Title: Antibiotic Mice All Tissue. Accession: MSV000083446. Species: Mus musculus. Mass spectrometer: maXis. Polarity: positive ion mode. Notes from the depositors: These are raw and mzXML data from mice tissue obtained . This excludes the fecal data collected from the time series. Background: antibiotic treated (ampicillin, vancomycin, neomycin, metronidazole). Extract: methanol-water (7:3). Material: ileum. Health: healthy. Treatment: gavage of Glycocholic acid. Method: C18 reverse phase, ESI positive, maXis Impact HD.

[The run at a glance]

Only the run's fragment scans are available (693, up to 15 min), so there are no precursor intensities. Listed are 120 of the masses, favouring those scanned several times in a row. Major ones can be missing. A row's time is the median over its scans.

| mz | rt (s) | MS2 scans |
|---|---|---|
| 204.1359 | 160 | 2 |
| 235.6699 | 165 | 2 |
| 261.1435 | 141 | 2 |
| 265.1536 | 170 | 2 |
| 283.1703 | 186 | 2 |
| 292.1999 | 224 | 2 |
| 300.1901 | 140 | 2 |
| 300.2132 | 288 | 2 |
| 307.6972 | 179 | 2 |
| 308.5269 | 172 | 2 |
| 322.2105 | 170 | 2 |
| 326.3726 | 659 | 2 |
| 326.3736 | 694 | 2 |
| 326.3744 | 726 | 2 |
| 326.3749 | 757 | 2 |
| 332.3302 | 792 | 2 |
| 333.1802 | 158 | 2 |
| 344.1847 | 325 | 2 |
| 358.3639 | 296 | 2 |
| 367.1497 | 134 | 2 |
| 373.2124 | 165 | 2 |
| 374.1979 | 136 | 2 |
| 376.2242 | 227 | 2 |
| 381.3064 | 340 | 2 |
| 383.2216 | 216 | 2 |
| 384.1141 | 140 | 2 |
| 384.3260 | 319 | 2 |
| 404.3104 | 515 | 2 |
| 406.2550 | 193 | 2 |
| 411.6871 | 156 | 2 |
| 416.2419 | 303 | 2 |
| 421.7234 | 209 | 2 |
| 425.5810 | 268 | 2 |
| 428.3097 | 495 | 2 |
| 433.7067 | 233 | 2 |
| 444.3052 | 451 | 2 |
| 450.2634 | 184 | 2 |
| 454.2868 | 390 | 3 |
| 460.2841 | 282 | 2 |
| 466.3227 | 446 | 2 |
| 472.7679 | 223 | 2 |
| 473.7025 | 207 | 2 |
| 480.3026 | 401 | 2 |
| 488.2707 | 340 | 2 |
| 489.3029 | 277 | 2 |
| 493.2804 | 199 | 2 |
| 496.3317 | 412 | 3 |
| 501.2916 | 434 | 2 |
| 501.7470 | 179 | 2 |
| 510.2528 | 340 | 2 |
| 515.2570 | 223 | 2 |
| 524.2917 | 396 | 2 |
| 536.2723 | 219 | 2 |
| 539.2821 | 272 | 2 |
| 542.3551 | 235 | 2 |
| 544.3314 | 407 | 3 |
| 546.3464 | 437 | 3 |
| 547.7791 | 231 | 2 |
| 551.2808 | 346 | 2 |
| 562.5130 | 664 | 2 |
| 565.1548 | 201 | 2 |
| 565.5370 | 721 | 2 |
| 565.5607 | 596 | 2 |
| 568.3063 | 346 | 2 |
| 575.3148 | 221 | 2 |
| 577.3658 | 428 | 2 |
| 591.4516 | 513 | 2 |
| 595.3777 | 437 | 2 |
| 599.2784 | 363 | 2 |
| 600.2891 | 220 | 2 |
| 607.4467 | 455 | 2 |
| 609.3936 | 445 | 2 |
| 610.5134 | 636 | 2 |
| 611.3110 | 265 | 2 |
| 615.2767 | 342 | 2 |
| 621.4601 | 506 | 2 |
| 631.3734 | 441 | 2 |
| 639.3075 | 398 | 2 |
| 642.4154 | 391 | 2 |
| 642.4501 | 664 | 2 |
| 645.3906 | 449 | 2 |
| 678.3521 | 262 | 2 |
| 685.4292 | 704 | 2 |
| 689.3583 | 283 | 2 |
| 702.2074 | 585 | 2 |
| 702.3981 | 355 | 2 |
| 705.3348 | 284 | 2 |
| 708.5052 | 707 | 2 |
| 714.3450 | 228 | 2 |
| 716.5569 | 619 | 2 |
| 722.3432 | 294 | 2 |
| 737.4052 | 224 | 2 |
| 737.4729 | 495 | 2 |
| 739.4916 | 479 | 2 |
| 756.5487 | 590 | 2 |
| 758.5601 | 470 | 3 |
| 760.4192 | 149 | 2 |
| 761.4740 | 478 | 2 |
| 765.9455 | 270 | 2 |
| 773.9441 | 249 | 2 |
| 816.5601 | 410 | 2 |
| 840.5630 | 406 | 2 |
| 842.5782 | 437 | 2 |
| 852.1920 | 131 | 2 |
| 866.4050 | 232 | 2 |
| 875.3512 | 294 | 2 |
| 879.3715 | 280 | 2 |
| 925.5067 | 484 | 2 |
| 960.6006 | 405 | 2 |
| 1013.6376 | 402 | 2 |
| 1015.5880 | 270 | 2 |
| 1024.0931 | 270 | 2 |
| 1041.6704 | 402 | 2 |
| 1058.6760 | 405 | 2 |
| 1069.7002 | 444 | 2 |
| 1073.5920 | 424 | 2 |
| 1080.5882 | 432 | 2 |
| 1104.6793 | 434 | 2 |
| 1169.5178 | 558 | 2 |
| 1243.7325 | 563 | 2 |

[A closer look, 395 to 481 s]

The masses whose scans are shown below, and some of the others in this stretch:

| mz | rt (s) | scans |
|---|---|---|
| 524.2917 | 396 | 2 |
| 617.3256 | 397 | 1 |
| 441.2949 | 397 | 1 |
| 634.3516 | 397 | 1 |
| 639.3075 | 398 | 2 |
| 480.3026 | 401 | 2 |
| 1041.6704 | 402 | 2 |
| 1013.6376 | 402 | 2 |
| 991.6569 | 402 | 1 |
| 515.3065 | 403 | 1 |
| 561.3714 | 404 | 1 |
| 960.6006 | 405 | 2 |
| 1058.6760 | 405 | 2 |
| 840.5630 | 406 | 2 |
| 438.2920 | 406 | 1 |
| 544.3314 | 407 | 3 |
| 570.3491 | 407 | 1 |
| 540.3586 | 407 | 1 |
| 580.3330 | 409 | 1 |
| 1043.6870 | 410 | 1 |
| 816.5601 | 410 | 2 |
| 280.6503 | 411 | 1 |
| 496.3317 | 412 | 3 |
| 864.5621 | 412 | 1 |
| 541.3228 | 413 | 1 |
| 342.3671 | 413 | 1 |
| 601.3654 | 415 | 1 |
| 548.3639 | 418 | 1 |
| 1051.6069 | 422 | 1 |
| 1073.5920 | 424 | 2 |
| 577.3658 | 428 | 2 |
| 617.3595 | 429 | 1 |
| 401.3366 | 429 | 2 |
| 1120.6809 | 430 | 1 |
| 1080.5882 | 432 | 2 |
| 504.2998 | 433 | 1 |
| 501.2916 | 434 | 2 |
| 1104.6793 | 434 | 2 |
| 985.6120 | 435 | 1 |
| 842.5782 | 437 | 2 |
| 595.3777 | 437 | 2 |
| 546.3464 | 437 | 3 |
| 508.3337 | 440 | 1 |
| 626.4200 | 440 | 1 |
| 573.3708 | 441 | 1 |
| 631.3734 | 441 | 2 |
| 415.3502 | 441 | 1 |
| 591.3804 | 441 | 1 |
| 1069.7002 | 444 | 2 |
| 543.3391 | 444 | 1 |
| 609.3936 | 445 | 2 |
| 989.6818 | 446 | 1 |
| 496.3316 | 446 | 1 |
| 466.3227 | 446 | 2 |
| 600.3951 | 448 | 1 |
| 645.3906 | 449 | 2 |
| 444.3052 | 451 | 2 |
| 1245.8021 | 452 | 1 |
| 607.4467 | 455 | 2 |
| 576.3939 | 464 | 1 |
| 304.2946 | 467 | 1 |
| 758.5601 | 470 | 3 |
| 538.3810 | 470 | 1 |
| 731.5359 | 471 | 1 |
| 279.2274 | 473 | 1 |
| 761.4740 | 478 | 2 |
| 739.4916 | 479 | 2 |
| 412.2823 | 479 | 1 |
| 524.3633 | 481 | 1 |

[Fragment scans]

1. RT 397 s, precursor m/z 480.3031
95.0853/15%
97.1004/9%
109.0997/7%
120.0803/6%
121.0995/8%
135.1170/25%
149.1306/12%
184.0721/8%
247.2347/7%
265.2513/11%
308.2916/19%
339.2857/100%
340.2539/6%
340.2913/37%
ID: Losses from the precursor: C2H8NO4P to 339.2857. Low-mass fragments fit 135.1170 C10H15+, 97.1004 C7H13+, 95.0853 C7H11+. No confident formula. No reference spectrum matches.

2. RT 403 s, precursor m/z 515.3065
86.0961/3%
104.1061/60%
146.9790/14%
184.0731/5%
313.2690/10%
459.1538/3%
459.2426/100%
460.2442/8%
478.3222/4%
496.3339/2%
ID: Losses from the precursor: C4H8 to 459.2426. Low-mass fragments fit 104.1061 C5H14NO+. No confident formula. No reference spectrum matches.

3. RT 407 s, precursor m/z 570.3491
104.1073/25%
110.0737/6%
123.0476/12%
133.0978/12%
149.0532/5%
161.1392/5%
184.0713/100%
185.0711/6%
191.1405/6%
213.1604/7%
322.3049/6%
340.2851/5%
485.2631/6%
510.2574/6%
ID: Low-mass fragments fit 161.1392 C6H17N4O+, 104.1073 C5H14NO+. No confident formula. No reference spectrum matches.

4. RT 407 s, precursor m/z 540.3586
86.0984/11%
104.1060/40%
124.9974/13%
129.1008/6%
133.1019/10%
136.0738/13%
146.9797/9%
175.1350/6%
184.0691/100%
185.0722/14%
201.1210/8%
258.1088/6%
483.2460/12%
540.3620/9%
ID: Low-mass fragments fit 133.1019 C10H13+, 104.1060 C5H14NO+. No confident formula. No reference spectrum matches.

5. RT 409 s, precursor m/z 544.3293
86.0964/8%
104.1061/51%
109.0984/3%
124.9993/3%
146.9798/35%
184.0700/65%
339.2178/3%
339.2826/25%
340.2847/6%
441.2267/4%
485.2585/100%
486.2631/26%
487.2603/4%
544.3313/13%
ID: Losses from the precursor: C3H9N to 485.2585. Low-mass fragments fit 104.1061 C5H14NO+, 86.0964 C5H12N+. No confident formula. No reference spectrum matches.

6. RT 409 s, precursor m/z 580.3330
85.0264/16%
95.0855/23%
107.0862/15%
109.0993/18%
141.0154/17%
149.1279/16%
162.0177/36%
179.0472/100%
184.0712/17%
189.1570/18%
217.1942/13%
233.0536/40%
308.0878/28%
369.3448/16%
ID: Best ion formula, uncertain: C27H50NO12+. Some main peaks are unassigned, so the spectrum may be mixed.

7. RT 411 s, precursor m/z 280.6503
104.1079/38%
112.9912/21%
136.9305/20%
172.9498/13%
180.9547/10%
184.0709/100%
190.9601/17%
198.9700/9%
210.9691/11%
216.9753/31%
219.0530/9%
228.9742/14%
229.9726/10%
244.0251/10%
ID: No confident formula. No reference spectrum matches.

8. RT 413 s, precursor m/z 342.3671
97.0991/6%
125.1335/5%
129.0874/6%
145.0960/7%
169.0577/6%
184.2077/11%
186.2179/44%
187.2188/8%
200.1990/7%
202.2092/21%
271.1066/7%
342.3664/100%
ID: Low-mass fragments fit 125.1335 C9H17+. No confident formula. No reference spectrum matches.

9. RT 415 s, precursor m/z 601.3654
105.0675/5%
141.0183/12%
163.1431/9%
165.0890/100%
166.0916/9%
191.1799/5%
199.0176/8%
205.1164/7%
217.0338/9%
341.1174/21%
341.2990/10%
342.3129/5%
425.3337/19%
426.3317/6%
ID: Losses from the precursor: C6H8O6 to 425.3337. Low-mass fragments fit 163.1431 C7H19N2O2+. No confident formula. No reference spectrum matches.

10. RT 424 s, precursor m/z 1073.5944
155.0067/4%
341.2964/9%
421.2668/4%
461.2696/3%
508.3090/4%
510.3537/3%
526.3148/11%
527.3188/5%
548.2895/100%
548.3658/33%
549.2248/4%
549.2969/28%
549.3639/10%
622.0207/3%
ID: Best ion formula, uncertain: C48H96N2NaO18P2+. A better scan would help confirm this. Some main peaks are unassigned, so the spectrum may be mixed.

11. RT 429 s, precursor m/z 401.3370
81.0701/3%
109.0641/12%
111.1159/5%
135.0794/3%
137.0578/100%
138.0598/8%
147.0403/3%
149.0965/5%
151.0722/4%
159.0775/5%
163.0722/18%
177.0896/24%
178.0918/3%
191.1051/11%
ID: Low-mass fragments fit 149.0965 C10H13O+, 111.1159 C8H15+. No confident formula. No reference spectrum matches.

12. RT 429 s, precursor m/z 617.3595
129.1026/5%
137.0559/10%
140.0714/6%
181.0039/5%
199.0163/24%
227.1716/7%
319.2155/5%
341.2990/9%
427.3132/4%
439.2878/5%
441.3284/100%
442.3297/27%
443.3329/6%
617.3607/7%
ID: Best ion formula, uncertain: C33H54NaO9+. A better scan would help confirm this. Some main peaks are unassigned, so the spectrum may be mixed.

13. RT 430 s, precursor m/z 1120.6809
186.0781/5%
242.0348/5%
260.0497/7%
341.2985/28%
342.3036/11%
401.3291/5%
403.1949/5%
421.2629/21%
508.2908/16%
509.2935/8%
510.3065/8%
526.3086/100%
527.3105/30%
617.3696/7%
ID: Best ion formula, uncertain: C52H104N3O18P2+. Another ion of the same compound would help confirm this. Some main peaks are unassigned, so the spectrum may be mixed.

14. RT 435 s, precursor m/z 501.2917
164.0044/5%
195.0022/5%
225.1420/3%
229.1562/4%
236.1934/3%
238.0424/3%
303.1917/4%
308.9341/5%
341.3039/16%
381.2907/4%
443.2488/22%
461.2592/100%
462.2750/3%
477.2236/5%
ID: Best ion formula, uncertain: C24H47NaO7P+. Another ion of the same compound would help confirm this. Estimated probability 0.61.
Peak assignments:
  195.0022 C3H9NaO6P+
  341.3039 C21H41O3+
  461.2592 C21H43NaO7P+

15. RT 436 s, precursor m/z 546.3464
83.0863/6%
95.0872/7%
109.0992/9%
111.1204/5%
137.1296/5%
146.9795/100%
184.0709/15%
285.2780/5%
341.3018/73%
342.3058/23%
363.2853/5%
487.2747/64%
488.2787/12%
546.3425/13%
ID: Likely the lipid LPC 18:0 (C26H54NO7P, [M+Na]+). Estimated probability 0.75.
Peak assignments:
  83.0863 C6H11+
  285.2780 C18H37O2+
  341.3018 C21H41O3+
  363.2853 C21H40NaO3+
  487.2747 C23H45NaO7P+

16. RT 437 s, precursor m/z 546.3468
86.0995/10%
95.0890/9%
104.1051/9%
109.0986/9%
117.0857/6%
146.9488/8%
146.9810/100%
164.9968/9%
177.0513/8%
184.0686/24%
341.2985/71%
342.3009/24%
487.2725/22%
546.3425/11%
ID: Likely formula C26H54NO7P ([M+Na]+, ion C26H54NNaO7P+). Estimated probability 0.94.
Peak assignments:
  146.9810 C2H5NaO4P+

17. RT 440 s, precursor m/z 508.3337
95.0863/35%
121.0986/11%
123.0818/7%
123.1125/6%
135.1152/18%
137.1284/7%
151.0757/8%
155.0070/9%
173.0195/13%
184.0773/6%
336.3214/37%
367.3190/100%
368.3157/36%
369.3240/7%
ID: Low-mass fragments fit 95.0863 C7H11+. No confident formula. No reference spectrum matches.

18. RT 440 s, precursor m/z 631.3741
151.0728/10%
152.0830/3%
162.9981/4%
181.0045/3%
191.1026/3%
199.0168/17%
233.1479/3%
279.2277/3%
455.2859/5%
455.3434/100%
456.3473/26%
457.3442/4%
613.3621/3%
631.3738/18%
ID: Best ion formula, uncertain: C36H52N2NaO6+. Another ion of the same compound would help confirm this.

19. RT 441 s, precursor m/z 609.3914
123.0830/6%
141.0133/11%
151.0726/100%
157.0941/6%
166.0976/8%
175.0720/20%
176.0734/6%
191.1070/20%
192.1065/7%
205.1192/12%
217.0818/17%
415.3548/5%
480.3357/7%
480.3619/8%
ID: Best ion formula, uncertain: C36H53N2O6+. A better scan would help confirm this.

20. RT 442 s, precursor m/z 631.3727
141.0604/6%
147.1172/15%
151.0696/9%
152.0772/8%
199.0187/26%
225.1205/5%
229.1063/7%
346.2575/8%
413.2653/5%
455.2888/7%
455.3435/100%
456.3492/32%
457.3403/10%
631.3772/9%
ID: Best ion formula, uncertain: C36H52N2NaO6+. Another ion of the same compound would help confirm this.

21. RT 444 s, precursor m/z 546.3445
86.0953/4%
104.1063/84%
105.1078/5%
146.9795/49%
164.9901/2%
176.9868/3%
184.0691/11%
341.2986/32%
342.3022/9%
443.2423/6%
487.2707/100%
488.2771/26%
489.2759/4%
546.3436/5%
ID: Losses from the precursor: C3H9N to 487.2707. Low-mass fragments fit 104.1063 C5H14NO+. No confident formula. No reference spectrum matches.

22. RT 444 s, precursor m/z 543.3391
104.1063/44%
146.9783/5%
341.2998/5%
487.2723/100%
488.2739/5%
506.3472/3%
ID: Ion formula C24H52N2O9P+; adduct and structure open. Another ion of the same compound would help confirm this. Some main peaks are unassigned, so the spectrum may be mixed.

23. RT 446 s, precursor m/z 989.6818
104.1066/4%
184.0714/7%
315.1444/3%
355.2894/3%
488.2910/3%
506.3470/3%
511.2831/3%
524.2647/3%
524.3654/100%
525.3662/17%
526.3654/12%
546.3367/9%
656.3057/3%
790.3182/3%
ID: Best ion formula, uncertain: C50H103O14P2+. Another ion of the same compound would help confirm this. Some main peaks are unassigned, so the spectrum may be mixed.

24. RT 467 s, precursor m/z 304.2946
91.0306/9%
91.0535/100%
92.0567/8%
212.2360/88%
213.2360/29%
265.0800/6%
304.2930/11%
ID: Candidate ion formulas, none certain: C16H38N3O2+, score 0.16. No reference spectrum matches.

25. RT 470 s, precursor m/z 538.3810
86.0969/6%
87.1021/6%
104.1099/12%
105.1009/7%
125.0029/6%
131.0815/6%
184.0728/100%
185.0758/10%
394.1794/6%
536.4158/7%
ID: Low-mass fragments fit 105.1009 C4H13N2O+, 86.0969 C5H12N+. No confident formula. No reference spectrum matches.

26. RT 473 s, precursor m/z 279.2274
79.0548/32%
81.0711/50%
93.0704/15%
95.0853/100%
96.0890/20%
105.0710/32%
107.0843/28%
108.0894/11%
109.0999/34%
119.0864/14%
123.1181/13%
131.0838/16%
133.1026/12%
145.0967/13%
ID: Low-mass fragments fit 79.0548 C6H7+. No confident formula. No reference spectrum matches.

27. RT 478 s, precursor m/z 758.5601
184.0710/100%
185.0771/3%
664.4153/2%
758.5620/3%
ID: Best ion formula, uncertain: C42H79NO8P+. The selected precursor is its M+2 isotope peak.

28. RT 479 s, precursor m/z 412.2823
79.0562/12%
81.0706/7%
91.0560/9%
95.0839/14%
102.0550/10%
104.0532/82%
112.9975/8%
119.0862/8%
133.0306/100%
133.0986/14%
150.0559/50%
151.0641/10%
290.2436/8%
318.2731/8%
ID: Low-mass fragments fit 119.0862 C9H11+, 102.0550 C4H8NO2+, 81.0706 C6H9+. No confident formula. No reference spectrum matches.

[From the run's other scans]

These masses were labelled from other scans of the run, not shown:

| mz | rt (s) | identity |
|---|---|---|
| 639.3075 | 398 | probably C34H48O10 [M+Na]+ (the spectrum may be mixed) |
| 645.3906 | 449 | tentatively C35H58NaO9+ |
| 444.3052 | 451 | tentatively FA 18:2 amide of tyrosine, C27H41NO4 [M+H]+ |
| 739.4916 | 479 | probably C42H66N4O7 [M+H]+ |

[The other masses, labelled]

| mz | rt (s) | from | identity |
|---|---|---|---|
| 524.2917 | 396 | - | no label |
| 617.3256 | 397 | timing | probably [M+H]+ of the molecule that gives 639.3075 (C34H48O10) |
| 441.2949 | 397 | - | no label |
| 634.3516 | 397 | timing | probably [M+NH4]+ of the molecule that gives 639.3075 (C34H48O10) |
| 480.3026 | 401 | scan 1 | no label |
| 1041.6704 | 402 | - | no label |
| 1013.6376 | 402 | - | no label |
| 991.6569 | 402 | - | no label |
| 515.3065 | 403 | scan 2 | no label |
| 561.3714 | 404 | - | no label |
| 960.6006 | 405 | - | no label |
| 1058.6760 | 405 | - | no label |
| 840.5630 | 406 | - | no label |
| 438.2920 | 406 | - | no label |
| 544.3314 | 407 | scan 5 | no label |
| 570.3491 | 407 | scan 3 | no label |
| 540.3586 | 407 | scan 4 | no label |
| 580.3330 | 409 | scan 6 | tentatively C27H50NO12+ (the spectrum may be mixed) |
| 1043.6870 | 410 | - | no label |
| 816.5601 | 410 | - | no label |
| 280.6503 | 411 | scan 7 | no label |
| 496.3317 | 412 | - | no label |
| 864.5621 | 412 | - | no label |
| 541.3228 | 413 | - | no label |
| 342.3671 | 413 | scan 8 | no label |
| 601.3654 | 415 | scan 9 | no label |
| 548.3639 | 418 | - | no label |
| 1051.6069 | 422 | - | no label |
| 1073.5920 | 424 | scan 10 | tentatively C48H96N2NaO18P2+ (the spectrum may be mixed) |
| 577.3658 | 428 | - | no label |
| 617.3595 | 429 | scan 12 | tentatively C33H54NaO9+ (the spectrum may be mixed) |
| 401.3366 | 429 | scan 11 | no label |
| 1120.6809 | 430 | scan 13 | tentatively C52H104N3O18P2+ (the spectrum may be mixed) |
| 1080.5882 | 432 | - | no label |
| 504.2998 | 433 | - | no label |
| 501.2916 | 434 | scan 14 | tentatively C24H47NaO7P+ |
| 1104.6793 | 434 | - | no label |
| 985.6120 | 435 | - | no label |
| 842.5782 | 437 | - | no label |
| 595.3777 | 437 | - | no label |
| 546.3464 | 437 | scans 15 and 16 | likely LPC 18:0, C26H54NO7P [M+Na]+ |
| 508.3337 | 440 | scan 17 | no label |
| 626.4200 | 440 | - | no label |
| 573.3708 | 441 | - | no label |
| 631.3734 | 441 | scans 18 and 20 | tentatively C36H52N2NaO6+ |
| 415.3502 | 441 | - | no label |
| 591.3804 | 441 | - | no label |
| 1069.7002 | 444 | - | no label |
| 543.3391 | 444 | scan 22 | probably C24H52N2O9P+ (the spectrum may be mixed) |
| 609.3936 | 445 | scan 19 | tentatively C36H53N2O6+ |
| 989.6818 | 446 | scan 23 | tentatively C50H103O14P2+ (the spectrum may be mixed) |
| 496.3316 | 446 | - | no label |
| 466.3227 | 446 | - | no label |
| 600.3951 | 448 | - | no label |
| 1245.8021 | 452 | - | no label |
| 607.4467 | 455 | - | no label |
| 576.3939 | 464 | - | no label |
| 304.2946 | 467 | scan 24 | no label |
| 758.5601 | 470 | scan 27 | perhaps an isotope peak of C42H79NO8P+ |
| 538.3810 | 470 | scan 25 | no label |
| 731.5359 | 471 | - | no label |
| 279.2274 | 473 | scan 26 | no label |
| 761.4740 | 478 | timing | probably [M+Na]+ of the molecule that gives 739.4916 (C42H66N4O7) |
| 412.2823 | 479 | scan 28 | no label |
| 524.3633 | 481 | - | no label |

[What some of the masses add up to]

- At 398 s, 3 masses probably come from one molecule, C34H48O10: 639.3075 [M+Na]+, 617.3256 [M+H]+ and 634.3516 [M+NH4]+.
- At 479 s, 2 masses probably come from one molecule, C42H66N4O7: 739.4916 [M+H]+ and 761.4740 [M+Na]+.